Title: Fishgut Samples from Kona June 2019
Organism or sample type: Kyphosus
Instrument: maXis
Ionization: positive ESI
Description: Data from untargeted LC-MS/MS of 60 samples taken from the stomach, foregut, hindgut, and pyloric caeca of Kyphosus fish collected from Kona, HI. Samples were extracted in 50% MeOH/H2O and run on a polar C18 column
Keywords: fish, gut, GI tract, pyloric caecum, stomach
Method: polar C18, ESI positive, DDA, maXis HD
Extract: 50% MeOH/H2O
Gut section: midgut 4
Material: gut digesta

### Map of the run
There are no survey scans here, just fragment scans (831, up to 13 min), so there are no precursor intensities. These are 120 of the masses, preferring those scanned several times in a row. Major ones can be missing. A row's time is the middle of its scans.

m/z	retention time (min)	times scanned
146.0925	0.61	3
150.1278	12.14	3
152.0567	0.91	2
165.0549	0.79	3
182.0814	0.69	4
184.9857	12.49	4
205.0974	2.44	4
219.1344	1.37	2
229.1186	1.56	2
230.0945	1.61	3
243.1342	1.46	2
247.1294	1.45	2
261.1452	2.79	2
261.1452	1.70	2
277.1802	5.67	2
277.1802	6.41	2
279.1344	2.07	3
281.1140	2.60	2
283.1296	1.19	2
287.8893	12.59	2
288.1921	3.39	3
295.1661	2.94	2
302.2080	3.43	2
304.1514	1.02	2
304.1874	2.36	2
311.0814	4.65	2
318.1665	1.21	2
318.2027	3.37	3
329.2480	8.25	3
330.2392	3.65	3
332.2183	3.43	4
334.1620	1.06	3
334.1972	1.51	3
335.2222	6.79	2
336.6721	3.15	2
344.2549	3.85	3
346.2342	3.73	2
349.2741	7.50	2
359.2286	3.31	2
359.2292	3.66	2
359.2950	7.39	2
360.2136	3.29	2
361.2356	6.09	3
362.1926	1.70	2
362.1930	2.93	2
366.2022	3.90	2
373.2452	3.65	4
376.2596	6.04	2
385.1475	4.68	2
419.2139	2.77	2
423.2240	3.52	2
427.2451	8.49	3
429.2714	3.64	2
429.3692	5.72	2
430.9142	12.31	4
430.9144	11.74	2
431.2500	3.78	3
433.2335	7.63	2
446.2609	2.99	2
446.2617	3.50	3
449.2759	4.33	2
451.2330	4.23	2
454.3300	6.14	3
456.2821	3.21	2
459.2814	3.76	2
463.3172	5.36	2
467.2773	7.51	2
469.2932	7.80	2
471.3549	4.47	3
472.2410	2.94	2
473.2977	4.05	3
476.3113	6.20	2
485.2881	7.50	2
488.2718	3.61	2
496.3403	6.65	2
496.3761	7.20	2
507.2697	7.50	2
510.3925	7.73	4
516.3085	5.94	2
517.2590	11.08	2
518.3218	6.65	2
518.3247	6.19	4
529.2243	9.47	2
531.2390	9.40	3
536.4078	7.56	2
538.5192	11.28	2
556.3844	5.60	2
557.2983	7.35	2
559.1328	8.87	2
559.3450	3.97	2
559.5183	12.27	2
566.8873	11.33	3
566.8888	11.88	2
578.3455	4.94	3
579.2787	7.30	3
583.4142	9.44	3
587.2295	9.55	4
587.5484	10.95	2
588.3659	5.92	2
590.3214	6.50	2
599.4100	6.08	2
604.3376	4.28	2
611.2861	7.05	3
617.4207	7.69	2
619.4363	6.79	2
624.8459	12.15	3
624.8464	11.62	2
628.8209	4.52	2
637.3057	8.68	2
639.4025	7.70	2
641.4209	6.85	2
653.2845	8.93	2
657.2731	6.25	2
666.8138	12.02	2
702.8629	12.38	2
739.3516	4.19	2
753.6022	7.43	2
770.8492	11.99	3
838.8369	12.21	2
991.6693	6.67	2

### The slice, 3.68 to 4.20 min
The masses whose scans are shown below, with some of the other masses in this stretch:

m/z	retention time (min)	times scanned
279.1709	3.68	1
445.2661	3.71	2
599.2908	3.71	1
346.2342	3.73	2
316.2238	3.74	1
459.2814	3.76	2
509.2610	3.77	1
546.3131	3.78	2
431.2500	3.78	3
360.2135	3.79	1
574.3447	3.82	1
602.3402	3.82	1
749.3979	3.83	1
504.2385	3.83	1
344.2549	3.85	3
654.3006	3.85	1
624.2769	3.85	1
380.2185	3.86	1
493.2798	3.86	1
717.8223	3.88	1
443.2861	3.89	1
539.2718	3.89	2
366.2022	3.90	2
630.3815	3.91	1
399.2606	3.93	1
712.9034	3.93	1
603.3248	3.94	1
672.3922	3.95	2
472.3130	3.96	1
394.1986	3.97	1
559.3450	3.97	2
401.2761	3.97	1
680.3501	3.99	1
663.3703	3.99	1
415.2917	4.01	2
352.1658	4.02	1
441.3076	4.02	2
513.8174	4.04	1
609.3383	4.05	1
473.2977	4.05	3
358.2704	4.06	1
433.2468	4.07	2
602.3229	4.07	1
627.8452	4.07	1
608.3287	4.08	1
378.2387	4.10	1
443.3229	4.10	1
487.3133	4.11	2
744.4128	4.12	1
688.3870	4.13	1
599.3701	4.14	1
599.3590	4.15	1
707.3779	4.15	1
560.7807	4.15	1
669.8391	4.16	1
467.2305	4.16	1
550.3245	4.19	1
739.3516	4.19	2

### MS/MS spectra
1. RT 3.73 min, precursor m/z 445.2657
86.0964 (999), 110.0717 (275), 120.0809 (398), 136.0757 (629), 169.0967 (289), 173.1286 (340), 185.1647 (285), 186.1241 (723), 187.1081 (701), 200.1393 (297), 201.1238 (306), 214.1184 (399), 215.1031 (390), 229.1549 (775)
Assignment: Low-mass fragments fit 173.1286 C8H17N2O2+, 136.0757 C8H10NO+, 110.0717 C5H8N3+, 86.0964 C5H12N+. Commonly read as 136.0757 (tyrosine immonium), 110.0717 (histidine immonium), 86.0964 (leucine or isoleucine immonium), though other structures fit. Candidate ion formulas, none certain: C20H37N4O7+, score 0.20. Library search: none.

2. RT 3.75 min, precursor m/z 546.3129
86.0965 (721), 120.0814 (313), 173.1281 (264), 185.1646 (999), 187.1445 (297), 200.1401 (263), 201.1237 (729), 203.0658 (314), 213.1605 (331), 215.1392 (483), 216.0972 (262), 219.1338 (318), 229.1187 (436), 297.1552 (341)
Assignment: Low-mass fragments fit 86.0965 C5H12N+. Commonly read as 86.0965 (leucine or isoleucine immonium), though other structures fit. Formula: undetermined. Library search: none.

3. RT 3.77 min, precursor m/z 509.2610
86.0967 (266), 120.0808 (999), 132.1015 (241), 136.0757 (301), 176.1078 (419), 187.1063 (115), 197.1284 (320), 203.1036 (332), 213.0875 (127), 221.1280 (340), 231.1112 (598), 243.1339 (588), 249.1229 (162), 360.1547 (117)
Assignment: Likely formula C24H36N4O8 ([M+H]+, ion C24H37N4O8+). This scan alone may not settle the call.
Fragment ions:
  360.1547 C18H22N3O5+ (C6H15NO3 lost)
  249.1229 C13H17N2O3+
  243.1339 C11H19N2O4+
  221.1280 C12H17N2O2+
  213.0875 C9H13N2O4+
  203.1036 C8H15N2O4+
  197.1284 C10H17N2O2+
  176.1078 C11H14NO+
  136.0757 C8H10NO+
  132.1015 C6H14NO2+
  86.0967 C5H12N+

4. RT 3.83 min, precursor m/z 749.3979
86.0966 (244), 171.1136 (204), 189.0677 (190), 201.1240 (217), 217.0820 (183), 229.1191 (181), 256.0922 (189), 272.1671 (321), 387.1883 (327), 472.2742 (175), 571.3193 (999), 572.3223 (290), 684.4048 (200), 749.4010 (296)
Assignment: Low-mass fragments fit 86.0966 C5H12N+. Commonly read as 86.0966 (leucine or isoleucine immonium), though other structures fit. Formula: undetermined. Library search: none.

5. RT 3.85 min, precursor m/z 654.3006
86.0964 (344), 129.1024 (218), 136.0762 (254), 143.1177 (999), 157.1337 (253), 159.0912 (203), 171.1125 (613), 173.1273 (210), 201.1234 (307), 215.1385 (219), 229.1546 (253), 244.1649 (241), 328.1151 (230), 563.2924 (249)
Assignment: Low-mass fragments fit 159.0912 C10H11N2+, 157.1337 C8H17N2O+, 143.1177 C7H15N2O+, 136.0762 C8H10NO+, 129.1024 C6H13N2O+, 86.0964 C5H12N+. Commonly read as 159.0912 (tryptophan immonium), 136.0762 (tyrosine immonium), 86.0964 (leucine or isoleucine immonium), though other structures fit. Formula: undetermined. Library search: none.

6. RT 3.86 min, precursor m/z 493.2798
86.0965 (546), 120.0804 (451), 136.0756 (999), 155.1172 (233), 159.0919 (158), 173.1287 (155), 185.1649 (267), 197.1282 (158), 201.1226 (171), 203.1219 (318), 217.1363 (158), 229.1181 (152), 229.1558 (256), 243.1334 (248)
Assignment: Low-mass fragments fit 173.1287 C8H17N2O2+, 159.0919 C10H11N2+, 136.0756 C8H10NO+, 86.0965 C5H12N+. Commonly read as 159.0919 (tryptophan immonium), 136.0756 (tyrosine immonium), 86.0965 (leucine or isoleucine immonium), though other structures fit. Formula: undetermined. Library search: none.

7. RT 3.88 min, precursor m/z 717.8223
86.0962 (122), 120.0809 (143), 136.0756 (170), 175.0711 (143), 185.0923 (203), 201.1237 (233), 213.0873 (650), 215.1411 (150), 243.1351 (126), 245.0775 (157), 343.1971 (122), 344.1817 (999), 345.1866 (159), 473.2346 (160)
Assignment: Low-mass fragments fit 136.0756 C8H10NO+, 86.0962 C5H12N+. Commonly read as 136.0756 (tyrosine immonium), though other structures fit. Formula: undetermined. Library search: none.

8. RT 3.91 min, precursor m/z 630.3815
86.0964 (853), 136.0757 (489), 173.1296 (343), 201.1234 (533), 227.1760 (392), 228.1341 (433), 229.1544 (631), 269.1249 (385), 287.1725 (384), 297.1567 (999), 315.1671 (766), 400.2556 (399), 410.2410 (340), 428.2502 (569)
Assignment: Likely formula C28H51N7O9 ([M+H]+, ion C28H52N7O9+). This scan alone may not settle the call.
Fragment ions:
  428.2502 C19H34N5O6+
  410.2410 C19H32N5O5+
  315.1671 C13H23N4O5+
  297.1567 C13H21N4O4+
  287.1725 C12H23N4O4+
  269.1249 C11H17N4O4+
  229.1544 C11H21N2O3+
  228.1341 C10H18N3O3+
  227.1760 C12H23N2O2+
  201.1234 C9H17N2O3+
  136.0757 C8H10NO+
  86.0964 C5H12N+

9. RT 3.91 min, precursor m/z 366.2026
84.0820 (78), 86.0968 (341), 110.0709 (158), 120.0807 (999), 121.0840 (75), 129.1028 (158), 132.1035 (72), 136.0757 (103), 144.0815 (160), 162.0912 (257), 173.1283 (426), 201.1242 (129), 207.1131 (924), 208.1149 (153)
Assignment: Likely formula C18H27N3O5 ([M+H]+, ion C18H28N3O5+).
Fragment ions:
  207.1131 C11H15N2O2+ (C7H13NO3 lost)
  201.1242 C9H17N2O3+ (C9H11NO2 lost)
  173.1283 C8H17N2O2+ (C10H11NO3 lost)
  162.0912 C10H12NO+
  144.0815 C10H10N+
  136.0757 C8H10NO+
  129.1028 C6H13N2O+
  110.0709 C5H8N3+
  86.0968 C5H12N+
Structure candidates for C18H27N3O5 [M+H]+, most likely first:
  Ser-Phe-Leu, CC(C)CC(NC(=O)C(Cc1ccccc1)NC(=O)C(N)CO)C(=O)O: 0.07
  Ser-Phe-Ile, CCC(C)C(NC(=O)C(Cc1ccccc1)NC(=O)C(N)CO)C(=O)O: 0.03
  none of these: 0.90

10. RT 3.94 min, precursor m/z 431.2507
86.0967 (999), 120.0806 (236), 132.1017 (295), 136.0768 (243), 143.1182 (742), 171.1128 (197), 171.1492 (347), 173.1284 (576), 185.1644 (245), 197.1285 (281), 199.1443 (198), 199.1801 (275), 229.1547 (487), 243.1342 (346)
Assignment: Likely formula C19H34N4O7 ([M+H]+, ion C19H35N4O7+). This scan alone may not settle the call.
Fragment ions:
  243.1342 C11H19N2O4+ (C8H16N2O3 lost)
  229.1547 C11H21N2O3+
  199.1801 C11H23N2O+
  199.1443 C10H19N2O2+
  197.1285 C10H17N2O2+
  185.1644 C10H21N2O+
  173.1284 C8H17N2O2+
  171.1492 C9H19N2O+
  171.1128 C8H15N2O2+
  143.1182 C7H15N2O+
  136.0768 C8H10NO+
  132.1017 C6H14NO2+
  86.0967 C5H12N+

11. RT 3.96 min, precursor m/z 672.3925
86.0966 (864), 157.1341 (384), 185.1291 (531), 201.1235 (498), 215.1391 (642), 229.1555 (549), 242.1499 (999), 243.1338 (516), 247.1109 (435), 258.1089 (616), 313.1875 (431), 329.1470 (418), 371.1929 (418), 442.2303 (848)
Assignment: Low-mass fragments fit 157.1341 C8H17N2O+, 86.0966 C5H12N+. Commonly read as 86.0966 (leucine or isoleucine immonium), though other structures fit. Formula: undetermined. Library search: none.

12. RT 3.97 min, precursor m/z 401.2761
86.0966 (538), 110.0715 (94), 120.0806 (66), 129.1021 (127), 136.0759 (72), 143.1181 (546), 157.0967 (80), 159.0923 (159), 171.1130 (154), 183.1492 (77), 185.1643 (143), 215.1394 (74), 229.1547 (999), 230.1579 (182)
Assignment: Likely formula C19H36N4O5 ([M+H]+, ion C19H37N4O5+).
Fragment ions:
  229.1547 C11H21N2O3+ (C8H16N2O2 lost)
  215.1394 C10H19N2O3+ (C9H18N2O2 lost)
  185.1643 C10H21N2O+
  183.1492 C10H19N2O+
  171.1130 C8H15N2O2+
  159.0923 C10H11N2+
  157.0967 C7H13N2O2+
  143.1181 C7H15N2O+
  136.0759 C8H10NO+
  129.1021 C6H13N2O+
  110.0715 C5H8N3+
  86.0966 C5H12N+
Structure candidates for C19H36N4O5 [M+H]+, most likely first:
  CC(C)CC(NC(=O)C(NC(=O)C(CC(C)C)NC(=O)CN)C(C)C)C(=O)O (in silico): 0.07
  CCC(C)C(NC(=O)C(NC(=O)C(CC(C)C)NC(=O)CN)C(C)C)C(=O)O (in silico): 0.03
  none of these: 0.90

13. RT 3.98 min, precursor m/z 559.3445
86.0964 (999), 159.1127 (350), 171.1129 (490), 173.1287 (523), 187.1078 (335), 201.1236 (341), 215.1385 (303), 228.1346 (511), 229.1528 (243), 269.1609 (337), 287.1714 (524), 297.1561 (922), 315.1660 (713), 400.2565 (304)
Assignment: Likely formula C25H46N6O8 ([M+H]+, ion C25H47N6O8+).
Fragment ions:
  400.2565 C18H34N5O5+ (C7H13NO3 lost)
  315.1660 C13H23N4O5+
  297.1561 C13H21N4O4+
  287.1714 C12H23N4O4+
  269.1609 C12H21N4O3+
  228.1346 C10H18N3O3+
  215.1385 C10H19N2O3+
  201.1236 C9H17N2O3+
  187.1078 C8H15N2O3+
  173.1287 C8H17N2O2+
  171.1129 C8H15N2O2+
  159.1127 C7H15N2O2+
  86.0964 C5H12N+

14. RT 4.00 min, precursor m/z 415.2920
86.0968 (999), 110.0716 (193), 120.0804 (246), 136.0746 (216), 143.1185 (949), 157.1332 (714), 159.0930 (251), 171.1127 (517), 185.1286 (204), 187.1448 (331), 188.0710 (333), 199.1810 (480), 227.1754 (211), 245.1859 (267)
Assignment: Best ion formula, uncertain: C20H39N4O5+.
Fragment ions:
  245.1859 C12H25N2O3+ (C8H14N2O2 lost)
  227.1754 C12H23N2O2+ (C8H16N2O3 lost)
  199.1810 C11H23N2O+
  188.0710 C11H10NO2+
  187.1448 C9H19N2O2+
  185.1286 C9H17N2O2+
  171.1127 C8H15N2O2+
  157.1332 C8H17N2O+
  143.1185 C7H15N2O+
  136.0746 C6H8N4+•
  110.0716 C5H8N3+
  86.0968 C5H12N+

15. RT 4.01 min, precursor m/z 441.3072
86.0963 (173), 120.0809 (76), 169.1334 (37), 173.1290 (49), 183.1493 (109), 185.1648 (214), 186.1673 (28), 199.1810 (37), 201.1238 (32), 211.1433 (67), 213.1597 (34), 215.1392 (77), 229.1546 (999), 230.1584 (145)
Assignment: Likely formula C22H40N4O5 ([M+H]+, ion C22H41N4O5+).
Fragment ions:
  229.1546 C11H21N2O3+
  215.1392 C10H19N2O3+
  211.1433 C11H19N2O2+
  185.1648 C10H21N2O+
  183.1493 C10H19N2O+
  173.1290 C8H17N2O2+
  86.0963 C5H12N+

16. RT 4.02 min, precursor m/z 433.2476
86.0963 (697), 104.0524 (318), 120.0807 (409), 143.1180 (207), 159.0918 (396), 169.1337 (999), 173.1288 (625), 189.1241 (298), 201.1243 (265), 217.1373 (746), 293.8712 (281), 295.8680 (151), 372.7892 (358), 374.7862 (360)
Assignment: Low-mass fragments fit 173.1288 C8H17N2O2+, 169.1337 C9H17N2O+, 159.0918 C10H11N2+, 143.1180 C7H15N2O+, 86.0963 C5H12N+. Commonly read as 159.0918 (tryptophan immonium), 86.0963 (leucine or isoleucine immonium), though other structures fit. Formula: undetermined. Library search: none.

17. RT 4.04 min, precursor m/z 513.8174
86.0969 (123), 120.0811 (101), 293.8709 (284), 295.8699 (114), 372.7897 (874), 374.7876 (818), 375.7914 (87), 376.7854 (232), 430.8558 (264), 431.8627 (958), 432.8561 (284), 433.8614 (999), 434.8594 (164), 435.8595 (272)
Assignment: Reads as inorganic or metal-containing ion.

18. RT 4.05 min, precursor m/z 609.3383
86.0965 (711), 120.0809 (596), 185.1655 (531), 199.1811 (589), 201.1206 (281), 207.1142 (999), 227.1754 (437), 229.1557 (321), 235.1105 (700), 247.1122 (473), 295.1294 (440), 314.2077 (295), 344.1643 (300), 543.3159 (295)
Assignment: Low-mass fragments fit 86.0965 C5H12N+. Commonly read as 86.0965 (leucine or isoleucine immonium), though other structures fit. Formula: undetermined. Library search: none.

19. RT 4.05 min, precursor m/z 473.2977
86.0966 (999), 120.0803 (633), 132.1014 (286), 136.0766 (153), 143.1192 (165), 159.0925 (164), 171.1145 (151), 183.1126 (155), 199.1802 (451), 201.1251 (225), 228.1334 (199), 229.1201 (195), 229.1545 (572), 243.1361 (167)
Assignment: Likely formula C22H40N4O7 ([M+H]+, ion C22H41N4O7+). This scan alone may not settle the call.
Fragment ions:
  243.1361 C14H17N3O+•
  229.1545 C11H21N2O3+
  229.1201 C13H15N3O+•
  228.1334 C10H18N3O3+
  199.1802 C11H23N2O+
  183.1126 C9H15N2O2+
  159.0925 C10H11N2+
  136.0766 C8H10NO+
  132.1014 C6H14NO2+
  86.0966 C5H12N+

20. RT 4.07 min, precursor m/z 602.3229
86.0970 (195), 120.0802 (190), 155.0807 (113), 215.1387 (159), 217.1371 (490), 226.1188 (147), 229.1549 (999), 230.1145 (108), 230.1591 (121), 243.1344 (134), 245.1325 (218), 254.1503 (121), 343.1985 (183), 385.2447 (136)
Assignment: Likely formula C27H47N5O8S ([M+H]+, ion C27H48N5O8S+).
Fragment ions:
  385.2447 C18H33N4O5+
  343.1985 C15H27N4O5+
  254.1503 C12H20N3O3+
  243.1344 C11H19N2O4+
  230.1145 C9H16N3O4+
  229.1549 C11H21N2O3+
  226.1188 C10H16N3O3+
  217.1371 C10H21N2OS+
  215.1387 C10H19N2O3+
  155.0807 C7H11N2O2+
  86.0970 C5H12N+

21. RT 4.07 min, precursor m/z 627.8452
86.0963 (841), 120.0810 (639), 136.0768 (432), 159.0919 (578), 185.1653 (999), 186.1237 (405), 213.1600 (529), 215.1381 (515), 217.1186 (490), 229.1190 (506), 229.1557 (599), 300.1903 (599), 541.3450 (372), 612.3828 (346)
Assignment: Low-mass fragments fit 159.0919 C10H11N2+, 86.0963 C5H12N+. Commonly read as 159.0919 (tryptophan immonium), 86.0963 (leucine or isoleucine immonium), though other structures fit. Formula: undetermined. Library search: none.

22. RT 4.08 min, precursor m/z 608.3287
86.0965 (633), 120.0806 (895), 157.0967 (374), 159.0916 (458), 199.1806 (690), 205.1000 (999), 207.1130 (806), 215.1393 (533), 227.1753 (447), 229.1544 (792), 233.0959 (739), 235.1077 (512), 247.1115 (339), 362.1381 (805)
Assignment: Best ion formula, uncertain: C29H46N5O9+. This spectrum alone may not be enough to confirm it.
Fragment ions:
  247.1115 C18H15O+
  235.1077 C12H15N2O3+
  233.0959 C17H13O+
  229.1544 C11H21N2O3+
  227.1753 C12H23N2O2+
  215.1393 C10H19N2O3+
  207.1130 C11H15N2O2+
  199.1806 C11H23N2O+
  159.0916 C10H11N2+
  157.0967 C7H13N2O2+
  86.0965 C5H12N+

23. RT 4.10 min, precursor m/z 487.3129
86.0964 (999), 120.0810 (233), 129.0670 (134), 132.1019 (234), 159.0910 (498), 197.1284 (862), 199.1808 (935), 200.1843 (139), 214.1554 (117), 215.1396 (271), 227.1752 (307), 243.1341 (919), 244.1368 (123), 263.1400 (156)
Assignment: Likely formula C23H42N4O7 ([M+H]+, ion C23H43N4O7+).
Fragment ions:
  263.1400 C14H19N2O3+
  243.1341 C11H19N2O4+
  227.1752 C12H23N2O2+
  215.1396 C10H19N2O3+
  214.1554 C10H20N3O2+
  199.1808 C11H23N2O+
  197.1284 C10H17N2O2+
  159.0910 C10H11N2+
  132.1019 C6H14NO2+
  86.0964 C5H12N+

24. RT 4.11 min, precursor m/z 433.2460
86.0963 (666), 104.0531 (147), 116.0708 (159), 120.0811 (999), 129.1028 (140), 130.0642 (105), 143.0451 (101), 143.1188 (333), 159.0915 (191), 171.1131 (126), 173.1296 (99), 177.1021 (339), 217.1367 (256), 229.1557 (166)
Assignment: Likely formula C22H32N4O5 ([M+H]+, ion C22H33N4O5+). This scan alone may not settle the call.
Fragment ions:
  229.1557 C11H21N2O3+
  177.1021 C10H13N2O+
  171.1131 C8H15N2O2+
  159.0915 C10H11N2+
  143.1188 C7H15N2O+
  143.0451 C5H7N2O3+
  130.0642 C9H8N+
  129.1028 C6H13N2O+
  116.0708 C5H10NO2+
  86.0963 C5H12N+
Structure candidates for C22H32N4O5 [M+H]+, most likely first:
  CC(C)CC(NC(=O)CN)C(=O)NC(Cc1ccccc1)C(=O)N1CCCC1C(=O)O (in silico): 0.09
  CCC(C)C(NC(=O)CN)C(=O)NC(Cc1ccccc1)C(=O)N1CCCC1C(=O)O (in silico): 0.04
  none of these: 0.87

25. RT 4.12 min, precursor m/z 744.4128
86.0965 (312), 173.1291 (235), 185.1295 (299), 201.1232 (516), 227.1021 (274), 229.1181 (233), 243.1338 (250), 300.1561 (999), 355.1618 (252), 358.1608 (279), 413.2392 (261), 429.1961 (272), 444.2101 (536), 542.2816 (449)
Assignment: Low-mass fragments fit 173.1291 C8H17N2O2+, 86.0965 C5H12N+. Commonly read as 86.0965 (leucine or isoleucine immonium), though other structures fit. Formula: undetermined. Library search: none.

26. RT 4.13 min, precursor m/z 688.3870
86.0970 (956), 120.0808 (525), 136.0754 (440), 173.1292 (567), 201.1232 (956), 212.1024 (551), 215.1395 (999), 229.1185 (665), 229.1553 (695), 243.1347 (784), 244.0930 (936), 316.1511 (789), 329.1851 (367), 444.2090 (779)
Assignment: Low-mass fragments fit 136.0754 C8H10NO+, 86.0970 C5H12N+. Commonly read as 136.0754 (tyrosine immonium), 86.0970 (leucine or isoleucine immonium), though other structures fit. Formula: undetermined. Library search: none.

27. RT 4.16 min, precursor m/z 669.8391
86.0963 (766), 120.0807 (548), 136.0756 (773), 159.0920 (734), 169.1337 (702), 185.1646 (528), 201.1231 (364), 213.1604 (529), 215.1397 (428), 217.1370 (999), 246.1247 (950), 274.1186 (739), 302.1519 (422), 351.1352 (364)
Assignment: Low-mass fragments fit 169.1337 C9H17N2O+, 159.0920 C10H11N2+, 136.0756 C8H10NO+, 86.0963 C5H12N+. Commonly read as 159.0920 (tryptophan immonium), 136.0756 (tyrosine immonium), 86.0963 (leucine or isoleucine immonium), though other structures fit. Formula: undetermined. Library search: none.

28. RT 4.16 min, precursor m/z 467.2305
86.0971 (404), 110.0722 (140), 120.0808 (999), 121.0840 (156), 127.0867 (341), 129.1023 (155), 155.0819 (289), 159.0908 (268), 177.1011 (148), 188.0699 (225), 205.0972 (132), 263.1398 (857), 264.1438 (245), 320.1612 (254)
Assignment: Low-mass fragments fit 155.0819 C7H11N2O2+, 129.1023 C6H13N2O+, 127.0867 C6H11N2O+, 86.0971 C5H12N+. Formula: undetermined. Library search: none.

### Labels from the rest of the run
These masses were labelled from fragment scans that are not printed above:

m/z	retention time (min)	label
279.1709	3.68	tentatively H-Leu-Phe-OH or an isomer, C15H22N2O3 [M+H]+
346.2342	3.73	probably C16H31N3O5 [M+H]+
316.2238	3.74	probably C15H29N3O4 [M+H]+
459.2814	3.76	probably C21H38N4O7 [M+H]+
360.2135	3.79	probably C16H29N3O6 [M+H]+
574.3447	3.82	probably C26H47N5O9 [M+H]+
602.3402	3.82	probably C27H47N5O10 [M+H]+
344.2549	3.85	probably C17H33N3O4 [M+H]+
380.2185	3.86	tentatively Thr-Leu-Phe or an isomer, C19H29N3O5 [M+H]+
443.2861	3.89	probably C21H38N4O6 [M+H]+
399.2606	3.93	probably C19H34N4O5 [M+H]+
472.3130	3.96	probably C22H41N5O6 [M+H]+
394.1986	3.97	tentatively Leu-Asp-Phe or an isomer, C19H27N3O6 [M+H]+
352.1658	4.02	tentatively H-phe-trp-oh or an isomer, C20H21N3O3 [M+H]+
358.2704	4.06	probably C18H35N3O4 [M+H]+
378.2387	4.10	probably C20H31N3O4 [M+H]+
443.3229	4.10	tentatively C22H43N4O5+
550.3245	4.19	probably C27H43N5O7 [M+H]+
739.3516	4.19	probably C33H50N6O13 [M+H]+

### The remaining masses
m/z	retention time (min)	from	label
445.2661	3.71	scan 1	unknown
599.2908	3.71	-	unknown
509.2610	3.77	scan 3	probably C24H36N4O8 [M+H]+
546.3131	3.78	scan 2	unknown
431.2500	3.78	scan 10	probably C19H34N4O7 [M+H]+
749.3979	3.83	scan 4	unknown
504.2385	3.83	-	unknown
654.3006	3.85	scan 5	unknown
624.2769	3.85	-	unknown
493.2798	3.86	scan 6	unknown
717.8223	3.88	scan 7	unknown
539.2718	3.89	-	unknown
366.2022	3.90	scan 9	probably C18H27N3O5 [M+H]+
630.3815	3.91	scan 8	probably C28H51N7O9 [M+H]+
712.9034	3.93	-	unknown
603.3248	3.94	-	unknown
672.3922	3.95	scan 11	unknown
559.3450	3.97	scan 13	probably C25H46N6O8 [M+H]+
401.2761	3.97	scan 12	probably C19H36N4O5 [M+H]+
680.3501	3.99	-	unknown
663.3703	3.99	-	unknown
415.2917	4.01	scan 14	tentatively C20H39N4O5+
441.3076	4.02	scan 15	probably C22H40N4O5 [M+H]+
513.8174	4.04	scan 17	probably an inorganic or metal-containing ion
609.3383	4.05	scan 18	unknown
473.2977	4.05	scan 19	probably C22H40N4O7 [M+H]+
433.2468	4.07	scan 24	probably C22H32N4O5 [M+H]+
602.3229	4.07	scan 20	probably C27H47N5O8S [M+H]+
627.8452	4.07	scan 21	unknown
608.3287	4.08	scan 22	tentatively C29H46N5O9+
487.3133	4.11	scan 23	probably C23H42N4O7 [M+H]+
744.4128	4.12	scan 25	unknown
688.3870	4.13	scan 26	unknown
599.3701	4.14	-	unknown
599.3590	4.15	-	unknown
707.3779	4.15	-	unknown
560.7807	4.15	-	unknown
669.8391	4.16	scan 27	unknown
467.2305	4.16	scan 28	unknown